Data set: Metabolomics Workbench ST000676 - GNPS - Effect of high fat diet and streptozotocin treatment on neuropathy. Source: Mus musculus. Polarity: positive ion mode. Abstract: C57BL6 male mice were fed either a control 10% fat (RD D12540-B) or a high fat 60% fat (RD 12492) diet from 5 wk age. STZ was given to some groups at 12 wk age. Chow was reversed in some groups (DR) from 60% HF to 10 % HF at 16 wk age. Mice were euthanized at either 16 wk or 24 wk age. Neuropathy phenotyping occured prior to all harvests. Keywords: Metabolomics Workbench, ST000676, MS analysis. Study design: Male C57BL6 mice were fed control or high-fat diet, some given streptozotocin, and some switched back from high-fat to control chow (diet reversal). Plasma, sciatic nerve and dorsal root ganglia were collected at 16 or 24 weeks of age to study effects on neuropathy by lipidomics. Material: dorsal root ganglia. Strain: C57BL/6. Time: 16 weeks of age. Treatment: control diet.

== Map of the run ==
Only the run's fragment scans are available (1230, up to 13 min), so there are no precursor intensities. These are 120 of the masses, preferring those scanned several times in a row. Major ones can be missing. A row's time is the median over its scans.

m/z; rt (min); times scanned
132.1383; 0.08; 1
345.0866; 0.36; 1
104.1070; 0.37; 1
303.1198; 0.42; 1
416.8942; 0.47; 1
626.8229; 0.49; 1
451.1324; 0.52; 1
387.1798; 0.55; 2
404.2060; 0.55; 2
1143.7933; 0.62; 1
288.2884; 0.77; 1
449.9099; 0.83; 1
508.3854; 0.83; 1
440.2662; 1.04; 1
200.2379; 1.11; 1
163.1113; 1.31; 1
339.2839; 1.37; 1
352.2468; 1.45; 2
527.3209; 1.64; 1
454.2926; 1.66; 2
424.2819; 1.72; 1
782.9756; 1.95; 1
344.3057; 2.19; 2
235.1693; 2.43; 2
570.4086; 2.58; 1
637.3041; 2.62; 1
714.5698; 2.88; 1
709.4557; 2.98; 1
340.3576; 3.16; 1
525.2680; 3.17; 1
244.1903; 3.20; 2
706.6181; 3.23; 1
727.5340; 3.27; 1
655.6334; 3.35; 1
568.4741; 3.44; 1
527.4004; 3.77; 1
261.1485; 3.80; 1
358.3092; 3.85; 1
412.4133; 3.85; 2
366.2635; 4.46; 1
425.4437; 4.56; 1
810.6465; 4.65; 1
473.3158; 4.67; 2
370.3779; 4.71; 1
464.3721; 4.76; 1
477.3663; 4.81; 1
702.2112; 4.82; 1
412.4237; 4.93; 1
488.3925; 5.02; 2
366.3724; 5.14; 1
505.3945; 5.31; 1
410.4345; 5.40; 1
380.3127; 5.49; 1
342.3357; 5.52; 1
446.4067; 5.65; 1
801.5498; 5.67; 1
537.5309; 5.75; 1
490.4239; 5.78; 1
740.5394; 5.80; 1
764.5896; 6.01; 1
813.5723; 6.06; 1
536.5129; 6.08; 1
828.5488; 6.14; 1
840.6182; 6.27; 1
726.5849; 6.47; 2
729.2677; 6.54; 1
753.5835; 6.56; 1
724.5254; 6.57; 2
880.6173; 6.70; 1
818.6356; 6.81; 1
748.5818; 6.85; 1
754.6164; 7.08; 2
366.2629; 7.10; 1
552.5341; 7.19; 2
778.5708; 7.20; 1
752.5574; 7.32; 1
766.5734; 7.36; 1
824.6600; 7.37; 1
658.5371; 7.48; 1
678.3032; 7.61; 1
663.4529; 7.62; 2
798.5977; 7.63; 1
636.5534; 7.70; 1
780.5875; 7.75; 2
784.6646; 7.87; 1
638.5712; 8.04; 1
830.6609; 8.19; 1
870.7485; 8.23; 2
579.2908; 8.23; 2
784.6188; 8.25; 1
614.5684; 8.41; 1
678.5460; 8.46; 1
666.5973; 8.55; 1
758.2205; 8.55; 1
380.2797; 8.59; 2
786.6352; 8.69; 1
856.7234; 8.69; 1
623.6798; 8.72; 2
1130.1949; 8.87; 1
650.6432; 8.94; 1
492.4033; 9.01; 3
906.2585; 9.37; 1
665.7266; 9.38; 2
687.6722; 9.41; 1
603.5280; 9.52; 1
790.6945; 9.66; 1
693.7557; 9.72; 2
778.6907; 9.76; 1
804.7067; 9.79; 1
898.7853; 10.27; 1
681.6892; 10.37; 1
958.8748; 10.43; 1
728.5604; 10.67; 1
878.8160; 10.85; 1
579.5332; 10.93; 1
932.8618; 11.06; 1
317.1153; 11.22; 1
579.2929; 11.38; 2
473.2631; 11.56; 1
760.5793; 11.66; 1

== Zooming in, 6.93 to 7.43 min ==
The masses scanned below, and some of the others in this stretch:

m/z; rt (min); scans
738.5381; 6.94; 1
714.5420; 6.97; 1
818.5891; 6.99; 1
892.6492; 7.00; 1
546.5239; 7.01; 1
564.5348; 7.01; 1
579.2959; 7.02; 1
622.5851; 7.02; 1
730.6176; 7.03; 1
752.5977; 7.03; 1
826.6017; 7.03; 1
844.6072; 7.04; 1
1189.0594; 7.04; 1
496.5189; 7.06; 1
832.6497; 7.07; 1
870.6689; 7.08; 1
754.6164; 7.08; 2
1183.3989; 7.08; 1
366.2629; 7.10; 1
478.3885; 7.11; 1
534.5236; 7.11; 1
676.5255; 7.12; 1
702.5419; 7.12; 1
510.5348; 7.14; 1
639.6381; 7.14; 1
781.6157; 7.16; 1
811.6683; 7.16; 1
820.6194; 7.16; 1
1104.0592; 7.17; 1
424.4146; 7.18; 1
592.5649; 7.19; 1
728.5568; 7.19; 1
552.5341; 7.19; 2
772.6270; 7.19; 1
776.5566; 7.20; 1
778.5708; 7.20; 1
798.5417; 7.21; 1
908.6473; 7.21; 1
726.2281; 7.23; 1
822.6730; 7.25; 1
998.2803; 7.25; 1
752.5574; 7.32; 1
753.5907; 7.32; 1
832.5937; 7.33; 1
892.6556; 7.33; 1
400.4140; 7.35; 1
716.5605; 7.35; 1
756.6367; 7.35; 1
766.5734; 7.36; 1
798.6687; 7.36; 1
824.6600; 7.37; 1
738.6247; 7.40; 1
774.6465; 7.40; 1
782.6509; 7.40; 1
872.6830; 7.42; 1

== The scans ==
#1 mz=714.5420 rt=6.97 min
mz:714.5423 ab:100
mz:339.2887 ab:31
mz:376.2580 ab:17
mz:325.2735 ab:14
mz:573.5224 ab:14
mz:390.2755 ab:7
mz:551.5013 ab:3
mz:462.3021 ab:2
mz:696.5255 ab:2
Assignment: Ion formula probably C40H77NO7P+.
Peaks:
  714.5423: precursor
  573.5224: C38H69O3+
  551.5013: C35H67O4+
  390.2755: C20H41NO4P+
  376.2580: C23H36O4+•
  339.2887: C21H39O3+
  325.2735: C20H37O3+

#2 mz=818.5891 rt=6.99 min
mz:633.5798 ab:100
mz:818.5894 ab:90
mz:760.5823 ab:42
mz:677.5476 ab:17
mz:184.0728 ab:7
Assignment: C44H85NO10P+; most likely C44H84NO10P as [M+H]+. No structure assigned. Confidence 1.00. Class: Glycerophospholipids.
Peaks:
  818.5894: precursor
  760.5823: C42H83NO8P+
  677.5476: C38H78O7P+
  633.5798: C41H77O4+
  184.0728: C5H15NO4P+

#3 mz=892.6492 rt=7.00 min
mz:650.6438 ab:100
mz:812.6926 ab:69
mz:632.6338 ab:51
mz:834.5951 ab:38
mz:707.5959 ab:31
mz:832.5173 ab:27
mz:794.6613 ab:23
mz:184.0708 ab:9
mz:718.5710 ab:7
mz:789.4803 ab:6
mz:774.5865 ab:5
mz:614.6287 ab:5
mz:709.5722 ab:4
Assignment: A weak lead: SHexCer 42:1;O2, C48H93NO11S, [M+H]+. Confidence 0.58.
Peaks:
  812.6926: C48H94NO8+
  794.6613: C48H90O8+•
  709.5722: C46H77O5+
  650.6438: C42H84NO3+
  632.6338: C42H82NO2+

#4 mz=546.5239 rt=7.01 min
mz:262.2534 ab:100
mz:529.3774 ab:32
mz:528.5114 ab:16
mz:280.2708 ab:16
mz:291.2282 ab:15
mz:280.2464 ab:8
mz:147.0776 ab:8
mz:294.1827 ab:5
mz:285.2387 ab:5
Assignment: A weak lead: Cer 36:2;O2, C36H69NO3, [M+H-H2O]+. A better scan would help confirm this. Confidence 0.59.
Peaks:
  528.5114: C36H66NO+
  262.2534: C18H32N+

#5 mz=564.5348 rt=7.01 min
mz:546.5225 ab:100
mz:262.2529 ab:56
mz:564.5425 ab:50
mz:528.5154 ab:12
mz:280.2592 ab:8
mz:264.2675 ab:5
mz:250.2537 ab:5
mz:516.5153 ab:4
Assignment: Elutes with scan 4, and the two masses fit one molecule, C36H69NO3, as [M+H-H2O]+ there and [M+H]+ here. A weak lead: Cer 36:2;O2, C36H69NO3, [M+H]+. Confidence 0.58.
Peaks:
  546.5225: C36H68NO2+
  528.5154: C36H66NO+
  516.5153: C35H66NO+
  264.2675: C18H34N+
  262.2529: C18H32N+
  250.2537: C17H32N+

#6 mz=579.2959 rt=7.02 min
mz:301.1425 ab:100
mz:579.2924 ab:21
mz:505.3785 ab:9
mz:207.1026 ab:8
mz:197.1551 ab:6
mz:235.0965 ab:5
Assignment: Ion formula probably C32H44NaO8+. Confidence 0.73.
Peaks:
  579.2924: precursor
  235.0965: C13H15O4+
  207.1026: C12H15O3+

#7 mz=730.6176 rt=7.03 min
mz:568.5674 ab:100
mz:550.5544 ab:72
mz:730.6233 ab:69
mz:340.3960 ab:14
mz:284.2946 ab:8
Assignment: Probably HexCer 36:0;O2, C42H83NO8, as [M+H]+. Confidence 0.81.
Peaks:
  730.6233: precursor
  568.5674: C36H74NO3+
  550.5544: C36H72NO2+
  284.2946: C18H38NO+

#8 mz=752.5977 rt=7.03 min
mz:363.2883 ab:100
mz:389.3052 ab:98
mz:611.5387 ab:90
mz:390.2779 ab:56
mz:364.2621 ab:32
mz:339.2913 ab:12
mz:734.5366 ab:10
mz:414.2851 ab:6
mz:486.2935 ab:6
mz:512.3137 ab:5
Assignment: Elutes with scan 7, and the two masses fit one molecule, C42H83NO8, as [M+H]+ there and [M+Na]+ here. Probably HexCer 36:0;O2, C42H83NO8, as [M+Na]+. This ion alone may not settle the call. Confidence 0.75.
Peaks:
  414.2851: C22H40NO6+
  389.3052: C25H41O3+

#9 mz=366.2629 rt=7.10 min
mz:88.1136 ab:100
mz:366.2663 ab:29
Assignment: Ion formula probably C21H36NO4+. A better scan would help confirm this. Some main peaks are unassigned, so the spectrum may be mixed.

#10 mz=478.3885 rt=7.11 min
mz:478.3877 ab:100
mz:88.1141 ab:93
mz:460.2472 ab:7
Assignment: Ion formula probably C29H52NO4+. A better scan would help confirm this.

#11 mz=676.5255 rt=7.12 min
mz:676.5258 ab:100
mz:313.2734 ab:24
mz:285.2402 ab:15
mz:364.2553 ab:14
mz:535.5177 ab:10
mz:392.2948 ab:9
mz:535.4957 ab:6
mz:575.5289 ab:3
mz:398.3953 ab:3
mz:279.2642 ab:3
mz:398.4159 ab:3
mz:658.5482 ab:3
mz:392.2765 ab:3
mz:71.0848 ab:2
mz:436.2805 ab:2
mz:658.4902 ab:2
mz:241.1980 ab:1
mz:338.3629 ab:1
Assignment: Ion formula C37H75NO7P+; adduct and structure open. A better scan would help confirm this.

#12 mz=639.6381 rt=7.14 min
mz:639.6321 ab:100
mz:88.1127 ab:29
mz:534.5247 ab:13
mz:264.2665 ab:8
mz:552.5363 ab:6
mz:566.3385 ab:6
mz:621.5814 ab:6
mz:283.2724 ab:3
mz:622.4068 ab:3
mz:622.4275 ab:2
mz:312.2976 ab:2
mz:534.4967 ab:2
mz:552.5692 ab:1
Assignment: By mass alone: 88.1127 C5H14N+. Ranked ion formulas (unconfirmed): C40H83N2O3+, score 0.18.

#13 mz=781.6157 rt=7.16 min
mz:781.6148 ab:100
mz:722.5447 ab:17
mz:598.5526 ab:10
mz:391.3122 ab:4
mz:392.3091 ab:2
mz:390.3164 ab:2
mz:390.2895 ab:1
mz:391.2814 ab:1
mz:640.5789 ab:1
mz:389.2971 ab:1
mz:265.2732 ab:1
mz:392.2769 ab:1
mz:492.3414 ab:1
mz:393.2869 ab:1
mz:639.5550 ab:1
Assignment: C43H87N2NaO6P+; most likely C43H87N2O6P as [M+Na]+. No structure assigned. Confidence 0.86. Class: Sphingolipids.
Peaks:
  781.6148: precursor
  722.5447: C40H78NNaO6P+
  390.3164: C28H40N+

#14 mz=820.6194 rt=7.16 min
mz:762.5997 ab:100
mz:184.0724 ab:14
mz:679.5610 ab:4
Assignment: Ion formula probably C48H87NO7P+. A better scan would help confirm this.

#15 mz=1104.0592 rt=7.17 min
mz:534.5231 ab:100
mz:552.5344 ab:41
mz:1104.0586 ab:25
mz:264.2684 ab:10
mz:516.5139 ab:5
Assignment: Ion formula probably C70H139N2O6+. Some main peaks are unassigned, so the spectrum may be mixed.

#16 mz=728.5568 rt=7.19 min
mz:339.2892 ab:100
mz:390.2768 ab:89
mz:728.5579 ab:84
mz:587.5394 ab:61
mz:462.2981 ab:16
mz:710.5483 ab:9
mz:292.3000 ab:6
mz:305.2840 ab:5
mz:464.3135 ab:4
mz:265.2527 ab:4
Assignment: Ion formula C41H79NO7P+; adduct and structure open. Confidence 1.00. Class: Glycerophospholipids.
Peaks:
  728.5579: precursor
  710.5483: C41H77NO6P+
  587.5394: C39H71O3+
  464.3135: C23H47NO6P+
  462.2981: C23H45NO6P+
  339.2892: C21H39O3+
  305.2840: C21H37O+
  292.3000: C20H38N+
  265.2527: C18H33O+

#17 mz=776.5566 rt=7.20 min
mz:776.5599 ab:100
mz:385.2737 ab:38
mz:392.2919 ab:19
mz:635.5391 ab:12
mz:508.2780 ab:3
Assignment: A weak lead: PE O-40:7, C45H78NO7P, [M+H]+. Confidence 0.51.
Peaks:
  776.5599: precursor
  635.5391: C43H71O3+
  385.2737: C25H37O3+

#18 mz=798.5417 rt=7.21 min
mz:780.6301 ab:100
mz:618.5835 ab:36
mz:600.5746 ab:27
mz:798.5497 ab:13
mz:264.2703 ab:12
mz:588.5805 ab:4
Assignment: Elutes with scan 17, and together they fit one molecule, C45H78NO7P, as [M+H]+ there and [M+Na]+ here. That would make the ion C45H78NNaO7P+.

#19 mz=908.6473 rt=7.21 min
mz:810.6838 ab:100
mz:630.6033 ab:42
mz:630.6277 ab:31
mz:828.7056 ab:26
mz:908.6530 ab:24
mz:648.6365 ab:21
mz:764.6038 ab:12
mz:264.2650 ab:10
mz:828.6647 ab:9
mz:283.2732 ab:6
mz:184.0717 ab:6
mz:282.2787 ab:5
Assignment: C48H94NO12S+; most likely C48H93NO12S as [M+H]+. No structure assigned. Confidence 1.00. Class: Sphingolipids.
Peaks:
  908.6530: precursor
  810.6838: C48H92NO8+
  282.2787: C18H36NO+

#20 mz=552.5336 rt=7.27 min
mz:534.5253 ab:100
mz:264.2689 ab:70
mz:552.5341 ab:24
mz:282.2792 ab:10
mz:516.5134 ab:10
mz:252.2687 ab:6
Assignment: [M+H]+ of Cer 18:1;O2/17:0, C35H69NO3 (rule-based lipid annotation).
Peaks:
  552.5341: precursor
  534.5253: C35H68NO2+
  516.5134: C35H66NO+
  282.2792: C18H36NO+
  264.2689: C18H34N+
  252.2687: C17H34N+

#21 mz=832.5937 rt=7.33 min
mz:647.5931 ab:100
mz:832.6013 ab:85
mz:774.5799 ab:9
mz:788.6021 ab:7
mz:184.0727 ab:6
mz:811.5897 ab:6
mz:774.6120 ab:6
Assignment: Ion formula probably C47H88KNO6P+. This ion alone may not settle the call.

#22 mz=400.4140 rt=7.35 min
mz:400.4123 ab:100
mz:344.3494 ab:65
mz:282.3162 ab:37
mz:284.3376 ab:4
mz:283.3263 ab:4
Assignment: Ion formula C25H54NO2+; adduct and structure open. A better scan would help confirm this.

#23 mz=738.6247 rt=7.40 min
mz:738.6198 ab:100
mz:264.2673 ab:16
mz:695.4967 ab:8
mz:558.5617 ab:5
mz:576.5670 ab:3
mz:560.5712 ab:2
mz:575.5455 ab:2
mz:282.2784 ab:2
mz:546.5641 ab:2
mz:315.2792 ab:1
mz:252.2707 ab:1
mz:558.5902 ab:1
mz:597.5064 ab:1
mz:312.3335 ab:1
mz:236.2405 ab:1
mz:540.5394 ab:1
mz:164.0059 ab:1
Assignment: A weak lead: HexCer 38:1;O2, C44H85NO8, [M+H-H2O]+. A better scan would help confirm this. Confidence 0.69.
Peaks:
  738.6198: precursor
  597.5064: C36H69O6+
  576.5670: C38H74NO2+
  575.5455: C41H69N+•
  558.5617: C38H72NO+
  282.2784: C18H36NO+
  264.2673: C18H34N+

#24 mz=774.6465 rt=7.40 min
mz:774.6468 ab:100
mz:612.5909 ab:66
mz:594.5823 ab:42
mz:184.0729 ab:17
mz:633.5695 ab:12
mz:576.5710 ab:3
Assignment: Probably HexCer 38:0;O3, C44H87NO9, as [M+H]+. Confidence 0.74.
Peaks:
  774.6468: precursor
  633.5695: C37H77O7+
  612.5909: C38H78NO4+
  594.5823: C38H76NO3+
  576.5710: C38H74NO2+

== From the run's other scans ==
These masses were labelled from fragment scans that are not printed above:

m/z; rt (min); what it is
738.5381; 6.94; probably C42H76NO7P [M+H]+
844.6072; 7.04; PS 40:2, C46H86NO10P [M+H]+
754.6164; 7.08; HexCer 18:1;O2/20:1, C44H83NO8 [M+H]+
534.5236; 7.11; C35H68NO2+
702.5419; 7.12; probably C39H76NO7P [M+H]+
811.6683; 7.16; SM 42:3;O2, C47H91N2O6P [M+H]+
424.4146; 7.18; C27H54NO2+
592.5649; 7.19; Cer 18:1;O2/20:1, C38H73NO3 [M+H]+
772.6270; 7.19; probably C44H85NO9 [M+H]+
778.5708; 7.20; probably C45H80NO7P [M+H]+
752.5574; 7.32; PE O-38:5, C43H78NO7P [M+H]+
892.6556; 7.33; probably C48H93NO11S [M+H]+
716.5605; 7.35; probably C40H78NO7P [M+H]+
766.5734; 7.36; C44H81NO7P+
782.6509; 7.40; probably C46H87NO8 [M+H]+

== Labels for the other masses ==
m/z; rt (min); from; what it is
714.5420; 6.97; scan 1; tentatively C40H77NO7P+
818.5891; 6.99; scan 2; probably C44H84NO10P [M+H]+
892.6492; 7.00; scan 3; tentatively SHexCer 42:1;O2, C48H93NO11S [M+H]+
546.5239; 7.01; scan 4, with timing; probably [M+H-H2O]+ of the molecule that gives 564.5348 (tentatively Cer 36:2;O2)
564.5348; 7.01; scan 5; tentatively Cer 36:2;O2, C36H69NO3 [M+H]+
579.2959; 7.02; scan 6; tentatively C32H44NaO8+
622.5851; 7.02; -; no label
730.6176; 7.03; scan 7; likely HexCer 36:0;O2, C42H83NO8 [M+H]+
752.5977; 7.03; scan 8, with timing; probably [M+Na]+ of the molecule that gives 730.6176 (likely HexCer 36:0;O2)
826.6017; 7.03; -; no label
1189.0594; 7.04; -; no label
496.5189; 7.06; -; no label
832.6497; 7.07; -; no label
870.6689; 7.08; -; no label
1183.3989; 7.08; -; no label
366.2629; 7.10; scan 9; tentatively C21H36NO4+ (the spectrum may be mixed)
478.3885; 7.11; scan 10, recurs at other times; tentatively C29H52NO4+ (perhaps background, or a peak's tail)
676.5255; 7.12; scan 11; probably C37H75NO7P+
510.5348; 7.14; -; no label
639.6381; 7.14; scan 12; no label
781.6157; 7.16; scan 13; probably C43H87N2O6P [M+Na]+
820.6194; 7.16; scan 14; tentatively C48H87NO7P+
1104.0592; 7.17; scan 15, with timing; probably [2M+H]+ of the molecule that gives 552.5341 (Cer 18:1;O2/17:0)
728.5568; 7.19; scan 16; C41H79NO7P+
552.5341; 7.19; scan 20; Cer 18:1;O2/17:0, C35H69NO3 [M+H]+
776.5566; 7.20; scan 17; tentatively PE O-40:7, C45H78NO7P [M+H]+
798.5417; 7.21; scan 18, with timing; probably [M+Na]+ of the molecule that gives 776.5566 (tentatively PE O-40:7)
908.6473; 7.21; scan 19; probably C48H93NO12S [M+H]+
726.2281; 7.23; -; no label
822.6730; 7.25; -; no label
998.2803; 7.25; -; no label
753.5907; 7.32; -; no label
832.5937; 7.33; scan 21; tentatively C47H88KNO6P+
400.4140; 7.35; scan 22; probably C25H54NO2+
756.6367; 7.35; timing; probably [M+H]+ of the molecule that gives 738.6247 (tentatively HexCer 38:1;O2)
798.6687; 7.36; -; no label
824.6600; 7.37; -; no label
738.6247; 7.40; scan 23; tentatively HexCer 38:1;O2, C44H85NO8 [M+H-H2O]+
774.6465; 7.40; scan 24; likely HexCer 38:0;O3, C44H87NO9 [M+H]+
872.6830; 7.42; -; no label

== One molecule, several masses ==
- At 7.01 min, 2 masses probably come from one molecule, tentatively Cer 36:2;O2 (C36H69NO3): 564.5348 [M+H]+ and 546.5239 [M+H-H2O]+.
- At 7.03 min, 2 masses probably come from one molecule, likely HexCer 36:0;O2 (C42H83NO8): 730.6176 [M+H]+ and 752.5977 [M+Na]+.
- At 7.19 min, 2 masses probably come from one molecule, Cer 18:1;O2/17:0 (C35H69NO3): 552.5341 [M+H]+ and 1104.0592 [2M+H]+.
- At 7.20 min, 2 masses probably come from one molecule, tentatively PE O-40:7 (C45H78NO7P): 776.5566 [M+H]+ and 798.5417 [M+Na]+.
- At 7.40 min, 2 masses probably come from one molecule, tentatively HexCer 38:1;O2 (C44H85NO8): 738.6247 [M+H-H2O]+ and 756.6367 [M+H]+.